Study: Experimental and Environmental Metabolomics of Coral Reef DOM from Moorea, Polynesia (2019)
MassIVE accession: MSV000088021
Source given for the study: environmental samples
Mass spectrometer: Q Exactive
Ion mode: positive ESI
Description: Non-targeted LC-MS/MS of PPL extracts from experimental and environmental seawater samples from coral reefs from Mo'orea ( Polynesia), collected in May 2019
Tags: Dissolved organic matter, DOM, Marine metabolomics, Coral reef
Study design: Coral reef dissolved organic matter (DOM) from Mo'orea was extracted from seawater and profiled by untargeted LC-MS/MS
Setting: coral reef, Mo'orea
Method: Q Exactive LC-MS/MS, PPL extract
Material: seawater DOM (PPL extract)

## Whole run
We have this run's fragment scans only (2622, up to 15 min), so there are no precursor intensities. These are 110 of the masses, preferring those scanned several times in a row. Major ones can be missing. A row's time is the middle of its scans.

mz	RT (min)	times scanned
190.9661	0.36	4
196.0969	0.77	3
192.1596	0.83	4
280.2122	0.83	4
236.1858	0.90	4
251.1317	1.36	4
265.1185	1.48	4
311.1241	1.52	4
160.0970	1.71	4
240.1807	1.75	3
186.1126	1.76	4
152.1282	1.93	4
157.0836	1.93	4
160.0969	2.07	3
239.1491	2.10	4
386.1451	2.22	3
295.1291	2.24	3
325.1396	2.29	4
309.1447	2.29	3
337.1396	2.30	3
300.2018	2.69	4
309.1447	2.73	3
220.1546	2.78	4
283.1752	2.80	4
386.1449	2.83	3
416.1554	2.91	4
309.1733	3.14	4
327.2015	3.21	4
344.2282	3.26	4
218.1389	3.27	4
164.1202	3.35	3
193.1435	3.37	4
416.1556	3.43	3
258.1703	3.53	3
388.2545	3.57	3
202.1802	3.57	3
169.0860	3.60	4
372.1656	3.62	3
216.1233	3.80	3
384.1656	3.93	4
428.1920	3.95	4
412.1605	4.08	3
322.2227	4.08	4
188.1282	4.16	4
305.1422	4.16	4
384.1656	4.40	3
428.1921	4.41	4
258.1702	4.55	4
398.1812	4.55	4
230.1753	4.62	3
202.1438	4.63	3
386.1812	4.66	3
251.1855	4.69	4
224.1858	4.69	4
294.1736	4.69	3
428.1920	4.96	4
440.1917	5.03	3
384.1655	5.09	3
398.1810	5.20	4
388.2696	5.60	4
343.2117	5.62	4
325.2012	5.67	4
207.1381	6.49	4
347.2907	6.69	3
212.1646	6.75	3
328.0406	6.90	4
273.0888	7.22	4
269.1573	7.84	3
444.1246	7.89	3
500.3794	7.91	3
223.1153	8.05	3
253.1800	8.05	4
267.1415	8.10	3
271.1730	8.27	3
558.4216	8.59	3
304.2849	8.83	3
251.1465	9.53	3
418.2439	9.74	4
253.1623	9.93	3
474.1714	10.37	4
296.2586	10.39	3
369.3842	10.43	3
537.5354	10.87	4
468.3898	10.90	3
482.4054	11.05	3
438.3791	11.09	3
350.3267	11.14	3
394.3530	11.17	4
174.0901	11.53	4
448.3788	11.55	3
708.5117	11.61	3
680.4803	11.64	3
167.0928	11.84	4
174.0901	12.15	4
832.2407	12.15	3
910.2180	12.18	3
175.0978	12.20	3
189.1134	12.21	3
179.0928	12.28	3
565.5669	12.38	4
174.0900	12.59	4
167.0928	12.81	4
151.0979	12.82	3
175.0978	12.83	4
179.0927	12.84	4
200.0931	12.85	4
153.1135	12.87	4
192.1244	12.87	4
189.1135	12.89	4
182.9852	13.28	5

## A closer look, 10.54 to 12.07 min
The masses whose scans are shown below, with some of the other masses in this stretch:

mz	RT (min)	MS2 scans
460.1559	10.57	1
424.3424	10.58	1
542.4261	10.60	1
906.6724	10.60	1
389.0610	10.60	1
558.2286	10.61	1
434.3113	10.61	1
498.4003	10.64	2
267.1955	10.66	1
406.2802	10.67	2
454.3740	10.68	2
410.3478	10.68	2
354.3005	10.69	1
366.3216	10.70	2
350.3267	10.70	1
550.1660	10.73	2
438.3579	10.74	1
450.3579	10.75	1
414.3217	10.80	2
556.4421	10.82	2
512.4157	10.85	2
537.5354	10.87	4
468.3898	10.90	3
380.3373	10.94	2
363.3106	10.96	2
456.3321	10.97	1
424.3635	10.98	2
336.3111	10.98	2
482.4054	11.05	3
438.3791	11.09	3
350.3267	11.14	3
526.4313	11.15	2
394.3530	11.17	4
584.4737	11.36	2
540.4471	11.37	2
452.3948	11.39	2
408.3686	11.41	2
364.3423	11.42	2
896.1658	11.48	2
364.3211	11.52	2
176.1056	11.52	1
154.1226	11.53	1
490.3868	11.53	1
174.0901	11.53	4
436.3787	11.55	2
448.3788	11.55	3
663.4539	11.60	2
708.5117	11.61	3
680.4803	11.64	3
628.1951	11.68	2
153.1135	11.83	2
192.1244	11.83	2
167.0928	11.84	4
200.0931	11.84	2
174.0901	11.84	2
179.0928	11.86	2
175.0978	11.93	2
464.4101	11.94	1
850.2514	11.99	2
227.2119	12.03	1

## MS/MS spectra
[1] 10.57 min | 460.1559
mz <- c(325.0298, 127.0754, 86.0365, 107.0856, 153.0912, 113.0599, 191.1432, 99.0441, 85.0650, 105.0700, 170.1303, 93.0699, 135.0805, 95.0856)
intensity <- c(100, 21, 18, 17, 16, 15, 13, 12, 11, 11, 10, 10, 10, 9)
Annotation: Fragments with one fitting formula: 153.0912 C9H13O2+, 135.0805 C9H11O+, 127.0754 C7H11O2+, 113.0599 C6H9O2+, 107.0856 C8H11+, 105.0700 C8H9+, 99.0441 C5H7O2+, 95.0856 C7H11+, 93.0699 C7H9+, 85.0650 C5H9O+.

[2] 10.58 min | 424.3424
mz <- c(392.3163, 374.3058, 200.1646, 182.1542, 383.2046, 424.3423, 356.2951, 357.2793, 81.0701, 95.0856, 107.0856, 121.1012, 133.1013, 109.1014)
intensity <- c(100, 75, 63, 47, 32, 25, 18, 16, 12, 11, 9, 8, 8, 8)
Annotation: Ion formula C25H46NO4+; adduct and structure open.
Peak assignments: 424.3423: C25H46NO4+ (precursor); 392.3163: C24H42NO3+ loss of CH4O; 374.3058: C24H40NO2+; 357.2793: C24H37O2+; 356.2951: C24H38NO+; 200.1646: C11H22NO2+; 182.1542: C11H20NO+; 133.1013: C10H13+; 121.1012: C9H13+; 109.1014: C8H13+; 107.0856: C8H11+; 95.0856: C7H11+; 81.0701: C6H9+

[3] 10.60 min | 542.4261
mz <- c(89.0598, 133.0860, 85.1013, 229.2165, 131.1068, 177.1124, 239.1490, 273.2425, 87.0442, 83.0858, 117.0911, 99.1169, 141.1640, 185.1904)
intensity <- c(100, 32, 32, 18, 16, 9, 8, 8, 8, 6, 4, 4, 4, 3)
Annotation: [M+NH4]+ of C27H56O9; a weak lead is CCCCCCCCCCCOCCOCCOCCOCCOCCOCCOCCOCCO or something close to it.
Peak assignments: 273.2425: C16H33O3+; 239.1490: C10H23O6+; 229.2165: C14H29O2+; 177.1124: C8H17O4+; 133.0860: C6H13O3+; 131.1068: C7H15O2+; 89.0598: C4H9O2+; 87.0442: C4H7O2+; 85.1013: C6H13+; 83.0858: C6H11+

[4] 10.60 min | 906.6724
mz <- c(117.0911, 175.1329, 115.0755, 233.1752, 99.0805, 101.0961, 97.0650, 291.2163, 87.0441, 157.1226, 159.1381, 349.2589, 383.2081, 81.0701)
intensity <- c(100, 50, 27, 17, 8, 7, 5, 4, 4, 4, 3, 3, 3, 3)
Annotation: Likely CC(O)COC(C)COC(C)COC(C)COC(C)COC(C)COC(C)COC(C)COC(C)COC(C)COC(C)COC(C)COC(C)COC(C)COC(C)CO (C45H92O16, [M+NH4]+). Class: Organooxygen compounds.
Chance of each structure for C45H92O16 [M+NH4]+: CC(O)COC(C)COC(C)COC(C)COC(C)COC(C)COC(C)COC(C)COC(C)COC(C)COC(C)COC(C)COC(C)COC(C)COC(C)CO (77%); other (23%)
Peak assignments: 291.2163: C15H31O5+; 233.1752: C12H25O4+; 175.1329: C9H19O3+; 117.0911: C6H13O2+; 115.0755: C6H11O2+; 101.0961: C6H13O+; 99.0805: C6H11O+; 97.0650: C6H9O+; 87.0441: C4H7O2+

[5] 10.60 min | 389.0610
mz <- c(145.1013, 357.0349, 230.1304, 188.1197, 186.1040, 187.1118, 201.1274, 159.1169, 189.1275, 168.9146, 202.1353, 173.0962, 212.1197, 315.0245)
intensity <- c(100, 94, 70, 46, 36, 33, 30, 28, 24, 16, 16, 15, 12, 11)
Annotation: Tentative formulas, best first: C17H18BrN4O2+ 0.59. Top candidate: [M+H]+ of C17H17BrN4O2. Assuming C17H18BrN4O2+: peaks explained: 357.0349 C16H14BrN4O+, 315.0245 C14H12BrN4+, 201.1274 C14H17O+, 189.1275 C13H17O+, 187.1118 C13H15O+, 173.0962 C12H13O+, 159.1169 C12H15+, 145.1013 C11H13+. Mass differences fit CH4O to 357.0349.

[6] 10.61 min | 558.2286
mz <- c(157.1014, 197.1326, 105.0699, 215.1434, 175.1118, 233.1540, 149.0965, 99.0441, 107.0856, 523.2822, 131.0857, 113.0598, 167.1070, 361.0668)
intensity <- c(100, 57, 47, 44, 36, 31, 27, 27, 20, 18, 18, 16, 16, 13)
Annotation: Tentative formulas, best first: C36H32NO5+ 0.30. Fragments with one fitting formula: 167.1070 C10H15O2+, 157.1014 C12H13+, 149.0965 C10H13O+, 131.0857 C10H11+, 113.0598 C6H9O2+, 107.0856 C8H11+, 105.0699 C8H9+, 99.0441 C5H7O2+.

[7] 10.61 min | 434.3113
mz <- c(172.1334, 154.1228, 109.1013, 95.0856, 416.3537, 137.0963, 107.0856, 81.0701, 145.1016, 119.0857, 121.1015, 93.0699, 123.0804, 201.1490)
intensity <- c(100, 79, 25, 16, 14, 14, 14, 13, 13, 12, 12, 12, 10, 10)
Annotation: Ion formula C22H44NO7+; adduct and structure open. A better scan would help confirm this.
Peak assignments: 201.1490: C11H21O3+; 172.1334: C9H18NO2+; 154.1228: C9H16NO+; 145.1016: C11H13+; 137.0963: C9H13O+; 123.0804: C8H11O+; 121.1015: C9H13+; 119.0857: C9H11+; 109.1013: C8H13+; 107.0856: C8H11+; 95.0856: C7H11+; 93.0699: C7H9+; 81.0701: C6H9+

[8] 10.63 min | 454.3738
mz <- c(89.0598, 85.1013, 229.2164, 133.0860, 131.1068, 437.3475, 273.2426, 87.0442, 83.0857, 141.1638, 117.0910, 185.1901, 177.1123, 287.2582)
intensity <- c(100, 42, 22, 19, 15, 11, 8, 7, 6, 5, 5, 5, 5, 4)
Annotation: [M+NH4]+ of C23H48O7; a weak lead is CCCCCCCCCCCOCCOCCOCCOCCOCCOCCO or something close to it. Class: Organooxygen compounds.
Peak assignments: 437.3475: C23H49O7+ loss of NH3; 229.2164: C14H29O2+; 185.1901: C12H25O+; 177.1123: C8H17O4+; 141.1638: C10H21+; 133.0860: C6H13O3+; 131.1068: C7H15O2+; 117.0910: C6H13O2+; 89.0598: C4H9O2+; 87.0442: C4H7O2+; 85.1013: C6H13+; 83.0857: C6H11+

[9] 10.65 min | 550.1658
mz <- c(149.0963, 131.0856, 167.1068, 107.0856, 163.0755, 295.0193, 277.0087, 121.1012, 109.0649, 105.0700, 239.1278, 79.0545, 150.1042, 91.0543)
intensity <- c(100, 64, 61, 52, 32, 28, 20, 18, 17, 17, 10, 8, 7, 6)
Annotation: Fragments with one fitting formula: 167.1068 C10H15O2+, 149.0963 C10H13O+, 131.0856 C10H11+, 121.1012 C9H13+, 109.0649 C7H9O+, 107.0856 C8H11+, 105.0700 C8H9+, 91.0543 C7H7+, 79.0545 C6H7+.

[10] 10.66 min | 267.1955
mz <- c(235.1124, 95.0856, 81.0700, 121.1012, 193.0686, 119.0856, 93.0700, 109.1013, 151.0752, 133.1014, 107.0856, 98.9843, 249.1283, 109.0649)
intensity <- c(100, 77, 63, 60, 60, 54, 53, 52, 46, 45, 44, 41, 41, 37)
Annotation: C16H27O3+; most likely C16H26O3 as [M+H]+. No structure assigned.
Chance of each structure for C16H26O3 [M+H]+: methyl 4-methoxytetradeca-5,7,10-trienoate, CCCC=CCC=CC=CC(CCC(=O)OC)OC (6%); 7-methoxypentadeca-8,10,13-trienoic acid, CC=CCC=CC=CC(CCCCCC(=O)O)OC (4%); other (90%)
Peak assignments: 151.0752: C9H11O2+; 133.1014: C10H13+; 121.1012: C9H13+; 119.0856: C9H11+; 109.1013: C8H13+; 109.0649: C7H9O+; 107.0856: C8H11+; 95.0856: C7H11+; 93.0700: C7H9+; 81.0700: C6H9+

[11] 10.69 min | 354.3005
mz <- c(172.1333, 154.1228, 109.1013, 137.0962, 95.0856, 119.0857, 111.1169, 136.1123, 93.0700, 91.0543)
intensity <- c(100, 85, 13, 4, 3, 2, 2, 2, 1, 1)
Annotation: [M+H]+ of C21H39NO3; a weak lead is 2-[1-[(dodecanoylamino)methyl]cyclohexyl]acetic acid, CCCCCCCCCCCC(=O)NCC1(CC(=O)O)CCCCC1 or something close to it.
Peak assignments: 172.1333: C9H18NO2+; 154.1228: C9H16NO+; 109.1013: C8H13+

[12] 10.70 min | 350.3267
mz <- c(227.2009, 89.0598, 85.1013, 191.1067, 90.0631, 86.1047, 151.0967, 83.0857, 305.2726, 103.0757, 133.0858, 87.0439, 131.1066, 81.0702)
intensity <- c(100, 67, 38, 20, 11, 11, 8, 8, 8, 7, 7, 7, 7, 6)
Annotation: C19H44NO4+; most likely C19H40O4 as [M+NH4]+. No structure assigned.

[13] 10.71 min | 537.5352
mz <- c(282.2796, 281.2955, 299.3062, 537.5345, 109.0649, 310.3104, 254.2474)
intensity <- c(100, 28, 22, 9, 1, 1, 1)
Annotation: [M+H]+ of C34H68N2O2; probably N-[2-(hexadecanoylamino)ethyl]hexadecanamide, CCCCCCCCCCCCCCCC(=O)NCCNC(=O)CCCCCCCCCCCCCCC or a near isomer.
Peak assignments: 537.5345: C34H69N2O2+ (precursor); 299.3062: C18H39N2O+; 282.2796: C18H36NO+; 281.2955: C18H37N2+

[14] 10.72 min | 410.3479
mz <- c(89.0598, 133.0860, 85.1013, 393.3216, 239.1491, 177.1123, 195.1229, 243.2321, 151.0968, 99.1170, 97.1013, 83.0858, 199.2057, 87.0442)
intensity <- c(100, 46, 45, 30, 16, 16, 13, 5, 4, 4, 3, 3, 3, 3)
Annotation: [M+NH4]+ of C21H44O6; a weak lead is 2-[2-[2-[2-(2-undecoxyethoxy)ethoxy]ethoxy]ethoxy]ethanol, CCCCCCCCCCCOCCOCCOCCOCCOCCO or something close to it. Class: Organooxygen compounds.
Peak assignments: 393.3216: C21H45O6+ loss of NH3; 239.1491: C10H23O6+; 195.1229: C8H19O5+; 151.0968: C6H15O4+; 85.1013: C6H13+

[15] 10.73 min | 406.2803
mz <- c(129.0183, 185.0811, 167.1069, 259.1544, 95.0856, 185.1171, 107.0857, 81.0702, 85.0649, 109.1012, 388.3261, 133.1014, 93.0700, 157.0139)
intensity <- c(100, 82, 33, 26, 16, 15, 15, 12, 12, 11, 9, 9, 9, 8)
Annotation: Ion formula probably C20H40NO7+. A better scan would help confirm this.
Peak assignments: 259.1544: C13H23O5+; 185.1171: C10H17O3+; 185.0811: C9H13O4+; 167.1069: C10H15O2+; 157.0139: C6H5O5+; 133.1014: C10H13+; 129.0183: C5H5O4+; 109.1012: C8H13+; 107.0857: C8H11+; 95.0856: C7H11+; 93.0700: C7H9+; 85.0649: C5H9O+; 81.0702: C6H9+

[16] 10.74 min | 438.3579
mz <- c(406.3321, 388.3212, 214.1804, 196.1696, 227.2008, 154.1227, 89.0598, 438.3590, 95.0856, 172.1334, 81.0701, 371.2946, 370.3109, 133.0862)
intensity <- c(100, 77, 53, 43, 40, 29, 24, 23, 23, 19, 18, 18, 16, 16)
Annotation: Ion formula probably C26H48NO4+.
Peak assignments: 438.3590: C26H48NO4+ (precursor); 406.3321: C25H44NO3+ loss of CH4O; 388.3212: C25H42NO2+; 371.2946: C25H39O2+; 370.3109: C25H40NO+; 227.2008: C14H27O2+; 214.1804: C12H24NO2+; 196.1696: C12H22NO+; 172.1334: C9H18NO2+; 154.1227: C9H16NO+; 95.0856: C7H11+; 81.0701: C6H9+

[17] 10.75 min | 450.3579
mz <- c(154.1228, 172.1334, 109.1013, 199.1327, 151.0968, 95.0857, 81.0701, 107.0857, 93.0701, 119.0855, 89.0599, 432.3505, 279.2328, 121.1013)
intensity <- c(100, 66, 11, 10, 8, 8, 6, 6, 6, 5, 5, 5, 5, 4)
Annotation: Ion formula C27H48NO4+; adduct and structure open.
Peak assignments: 279.2328: C18H31O2+; 199.1327: C11H19O3+; 172.1334: C9H18NO2+; 154.1228: C9H16NO+; 151.0968: C6H15O4+; 121.1013: C9H13+; 119.0855: C9H11+; 109.1013: C8H13+; 107.0857: C8H11+; 95.0857: C7H11+; 93.0701: C7H9+; 81.0701: C6H9+

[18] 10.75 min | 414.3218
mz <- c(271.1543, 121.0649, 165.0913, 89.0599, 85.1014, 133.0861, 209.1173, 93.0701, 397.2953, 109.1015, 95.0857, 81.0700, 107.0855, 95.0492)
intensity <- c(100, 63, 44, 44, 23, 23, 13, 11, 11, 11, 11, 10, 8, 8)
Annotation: C23H44NO5+; most likely C23H40O5 as [M+NH4]+. No structure assigned.
Peak assignments: 397.2953: C23H41O5+ loss of NH3; 271.1543: C14H23O5+; 209.1173: C12H17O3+; 165.0913: C10H13O2+; 121.0649: C8H9O+; 109.1015: C8H13+; 107.0855: C8H11+; 95.0857: C7H11+; 95.0492: C6H7O+; 93.0701: C7H9+; 85.1014: C6H13+; 81.0700: C6H9+

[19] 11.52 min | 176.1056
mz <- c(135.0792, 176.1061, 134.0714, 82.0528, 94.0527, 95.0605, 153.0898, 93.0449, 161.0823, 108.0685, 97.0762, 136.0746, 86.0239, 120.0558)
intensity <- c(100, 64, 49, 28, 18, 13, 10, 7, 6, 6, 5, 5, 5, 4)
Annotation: Fragments with one fitting formula: 161.0823 C8H9N4+, 134.0714 C7H8N3+.

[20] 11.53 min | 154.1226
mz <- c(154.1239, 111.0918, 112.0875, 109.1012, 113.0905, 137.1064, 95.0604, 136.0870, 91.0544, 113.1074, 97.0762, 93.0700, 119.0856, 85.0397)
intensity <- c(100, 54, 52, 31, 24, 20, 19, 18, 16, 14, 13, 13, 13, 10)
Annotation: Ion formula C9H16NO+; adduct and structure open.

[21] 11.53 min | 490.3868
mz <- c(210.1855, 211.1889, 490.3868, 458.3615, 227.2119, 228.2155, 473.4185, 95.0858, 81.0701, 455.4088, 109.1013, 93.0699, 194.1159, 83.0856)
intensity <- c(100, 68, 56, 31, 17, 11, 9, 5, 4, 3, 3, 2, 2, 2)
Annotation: Ion formula probably C28H53NNaO4+. This ion alone may not settle the call.
Peak assignments: 490.3868: C28H53NNaO4+ (precursor); 458.3615: C27H49NNaO3+ loss of CH4O; 210.1855: C13H24NO+; 95.0858: C7H11+

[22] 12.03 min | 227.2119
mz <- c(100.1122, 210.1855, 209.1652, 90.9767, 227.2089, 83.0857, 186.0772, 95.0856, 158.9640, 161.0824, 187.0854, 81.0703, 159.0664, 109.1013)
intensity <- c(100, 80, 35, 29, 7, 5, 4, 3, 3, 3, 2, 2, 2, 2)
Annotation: Ion formula C13H27N2O+; adduct and structure open.
Peak assignments: 210.1855: C13H24NO+ loss of NH3; 100.1122: C6H14N+; 83.0857: C6H11+

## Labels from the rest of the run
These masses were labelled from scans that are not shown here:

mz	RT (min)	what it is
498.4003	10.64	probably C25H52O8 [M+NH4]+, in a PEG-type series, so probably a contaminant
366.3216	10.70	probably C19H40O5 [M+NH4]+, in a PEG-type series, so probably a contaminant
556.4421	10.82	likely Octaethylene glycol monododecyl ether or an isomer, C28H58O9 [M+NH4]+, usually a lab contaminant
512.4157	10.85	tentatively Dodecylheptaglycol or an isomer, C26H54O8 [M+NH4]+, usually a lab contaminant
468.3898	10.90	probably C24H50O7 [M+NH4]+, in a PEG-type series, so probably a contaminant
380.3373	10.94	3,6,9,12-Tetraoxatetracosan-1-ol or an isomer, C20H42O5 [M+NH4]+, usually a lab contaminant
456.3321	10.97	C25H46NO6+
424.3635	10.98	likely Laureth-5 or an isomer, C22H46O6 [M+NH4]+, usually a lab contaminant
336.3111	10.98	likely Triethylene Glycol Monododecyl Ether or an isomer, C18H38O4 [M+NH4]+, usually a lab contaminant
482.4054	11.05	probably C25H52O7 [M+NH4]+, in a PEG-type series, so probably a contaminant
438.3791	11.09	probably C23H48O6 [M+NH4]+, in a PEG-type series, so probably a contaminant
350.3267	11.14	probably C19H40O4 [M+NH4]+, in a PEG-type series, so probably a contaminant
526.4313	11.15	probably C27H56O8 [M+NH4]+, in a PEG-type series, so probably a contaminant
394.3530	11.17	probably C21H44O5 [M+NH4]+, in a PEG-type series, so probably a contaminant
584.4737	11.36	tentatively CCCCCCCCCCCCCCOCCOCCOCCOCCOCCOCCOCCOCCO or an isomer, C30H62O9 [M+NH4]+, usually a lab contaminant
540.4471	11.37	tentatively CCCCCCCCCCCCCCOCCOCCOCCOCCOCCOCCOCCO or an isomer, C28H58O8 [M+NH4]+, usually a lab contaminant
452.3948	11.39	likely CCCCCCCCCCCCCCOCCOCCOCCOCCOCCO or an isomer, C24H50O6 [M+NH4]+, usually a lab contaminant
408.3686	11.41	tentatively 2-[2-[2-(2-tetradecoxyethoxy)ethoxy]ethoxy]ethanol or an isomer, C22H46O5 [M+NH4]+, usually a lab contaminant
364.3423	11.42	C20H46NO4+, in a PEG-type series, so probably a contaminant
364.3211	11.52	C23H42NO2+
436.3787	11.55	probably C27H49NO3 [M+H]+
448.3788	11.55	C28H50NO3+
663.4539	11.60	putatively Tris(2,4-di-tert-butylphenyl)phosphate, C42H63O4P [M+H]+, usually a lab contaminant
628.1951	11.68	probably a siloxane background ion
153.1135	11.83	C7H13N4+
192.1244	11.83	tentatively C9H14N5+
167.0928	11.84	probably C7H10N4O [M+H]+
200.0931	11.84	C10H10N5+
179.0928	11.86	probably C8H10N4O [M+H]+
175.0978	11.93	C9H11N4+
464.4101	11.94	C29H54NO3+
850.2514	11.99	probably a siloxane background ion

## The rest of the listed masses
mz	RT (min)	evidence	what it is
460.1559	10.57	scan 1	unknown
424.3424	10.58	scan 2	C25H46NO4+
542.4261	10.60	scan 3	tentatively CCCCCCCCCCCOCCOCCOCCOCCOCCOCCOCCOCCO or an isomer, C27H56O9 [M+NH4]+, usually a lab contaminant
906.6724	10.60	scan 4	likely CC(O)COC(C)COC(C)COC(C)COC(C)COC(C)COC(C)COC(C)COC(C)COC(C)COC(C)COC(C)COC(C)COC(C)COC(C)CO, C45H92O16 [M+NH4]+, usually a lab contaminant
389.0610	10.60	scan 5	unknown
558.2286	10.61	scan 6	unknown
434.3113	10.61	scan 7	probably C22H44NO7+
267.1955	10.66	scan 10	probably C16H26O3 [M+H]+
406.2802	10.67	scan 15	tentatively C20H40NO7+
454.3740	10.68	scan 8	tentatively CCCCCCCCCCCOCCOCCOCCOCCOCCOCCO or an isomer, C23H48O7 [M+NH4]+, usually a lab contaminant
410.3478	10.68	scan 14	tentatively 2-[2-[2-[2-(2-undecoxyethoxy)ethoxy]ethoxy]ethoxy]ethanol or an isomer, C21H44O6 [M+NH4]+, usually a lab contaminant
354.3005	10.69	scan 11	tentatively 2-[1-[(dodecanoylamino)methyl]cyclohexyl]acetic acid or an isomer, C21H39NO3 [M+H]+
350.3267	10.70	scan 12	probably C19H40O4 [M+NH4]+, in a PEG-type series, so probably a contaminant
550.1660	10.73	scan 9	unknown
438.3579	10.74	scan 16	tentatively C26H48NO4+
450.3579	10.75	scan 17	C27H48NO4+
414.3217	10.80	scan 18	probably C23H40O5 [M+NH4]+, in a PEG-type series, so probably a contaminant
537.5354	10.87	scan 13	likely N-[2-(hexadecanoylamino)ethyl]hexadecanamide or an isomer, C34H68N2O2 [M+H]+, usually a lab contaminant
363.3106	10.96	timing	probably [M+H]+ of the molecule that gives 380.3373 (3,6,9,12-Tetraoxatetracosan-1-ol or an isomer), usually a lab contaminant
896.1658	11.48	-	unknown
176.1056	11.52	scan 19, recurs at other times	unknown (perhaps background, or a peak's tail)
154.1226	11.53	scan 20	probably C9H16NO+
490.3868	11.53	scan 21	tentatively C28H53NNaO4+
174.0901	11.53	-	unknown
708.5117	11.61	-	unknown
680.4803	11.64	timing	probably [M+NH4]+ of the molecule that gives 663.4539 (putatively Tris(2,4-di-tert-butylphenyl)phosphate), usually a lab contaminant
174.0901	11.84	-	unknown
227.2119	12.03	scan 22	C13H27N2O+

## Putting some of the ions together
- At 10.94 min, 2 masses probably come from one molecule, 3,6,9,12-Tetraoxatetracosan-1-ol or an isomer (C20H42O5), usually a lab contaminant: 380.3373 [M+NH4]+ and 363.3106 [M+H]+.
- At 11.60 min, 2 masses probably come from one molecule, putatively Tris(2,4-di-tert-butylphenyl)phosphate (C42H63O4P), usually a lab contaminant: 663.4539 [M+H]+ and 680.4803 [M+NH4]+.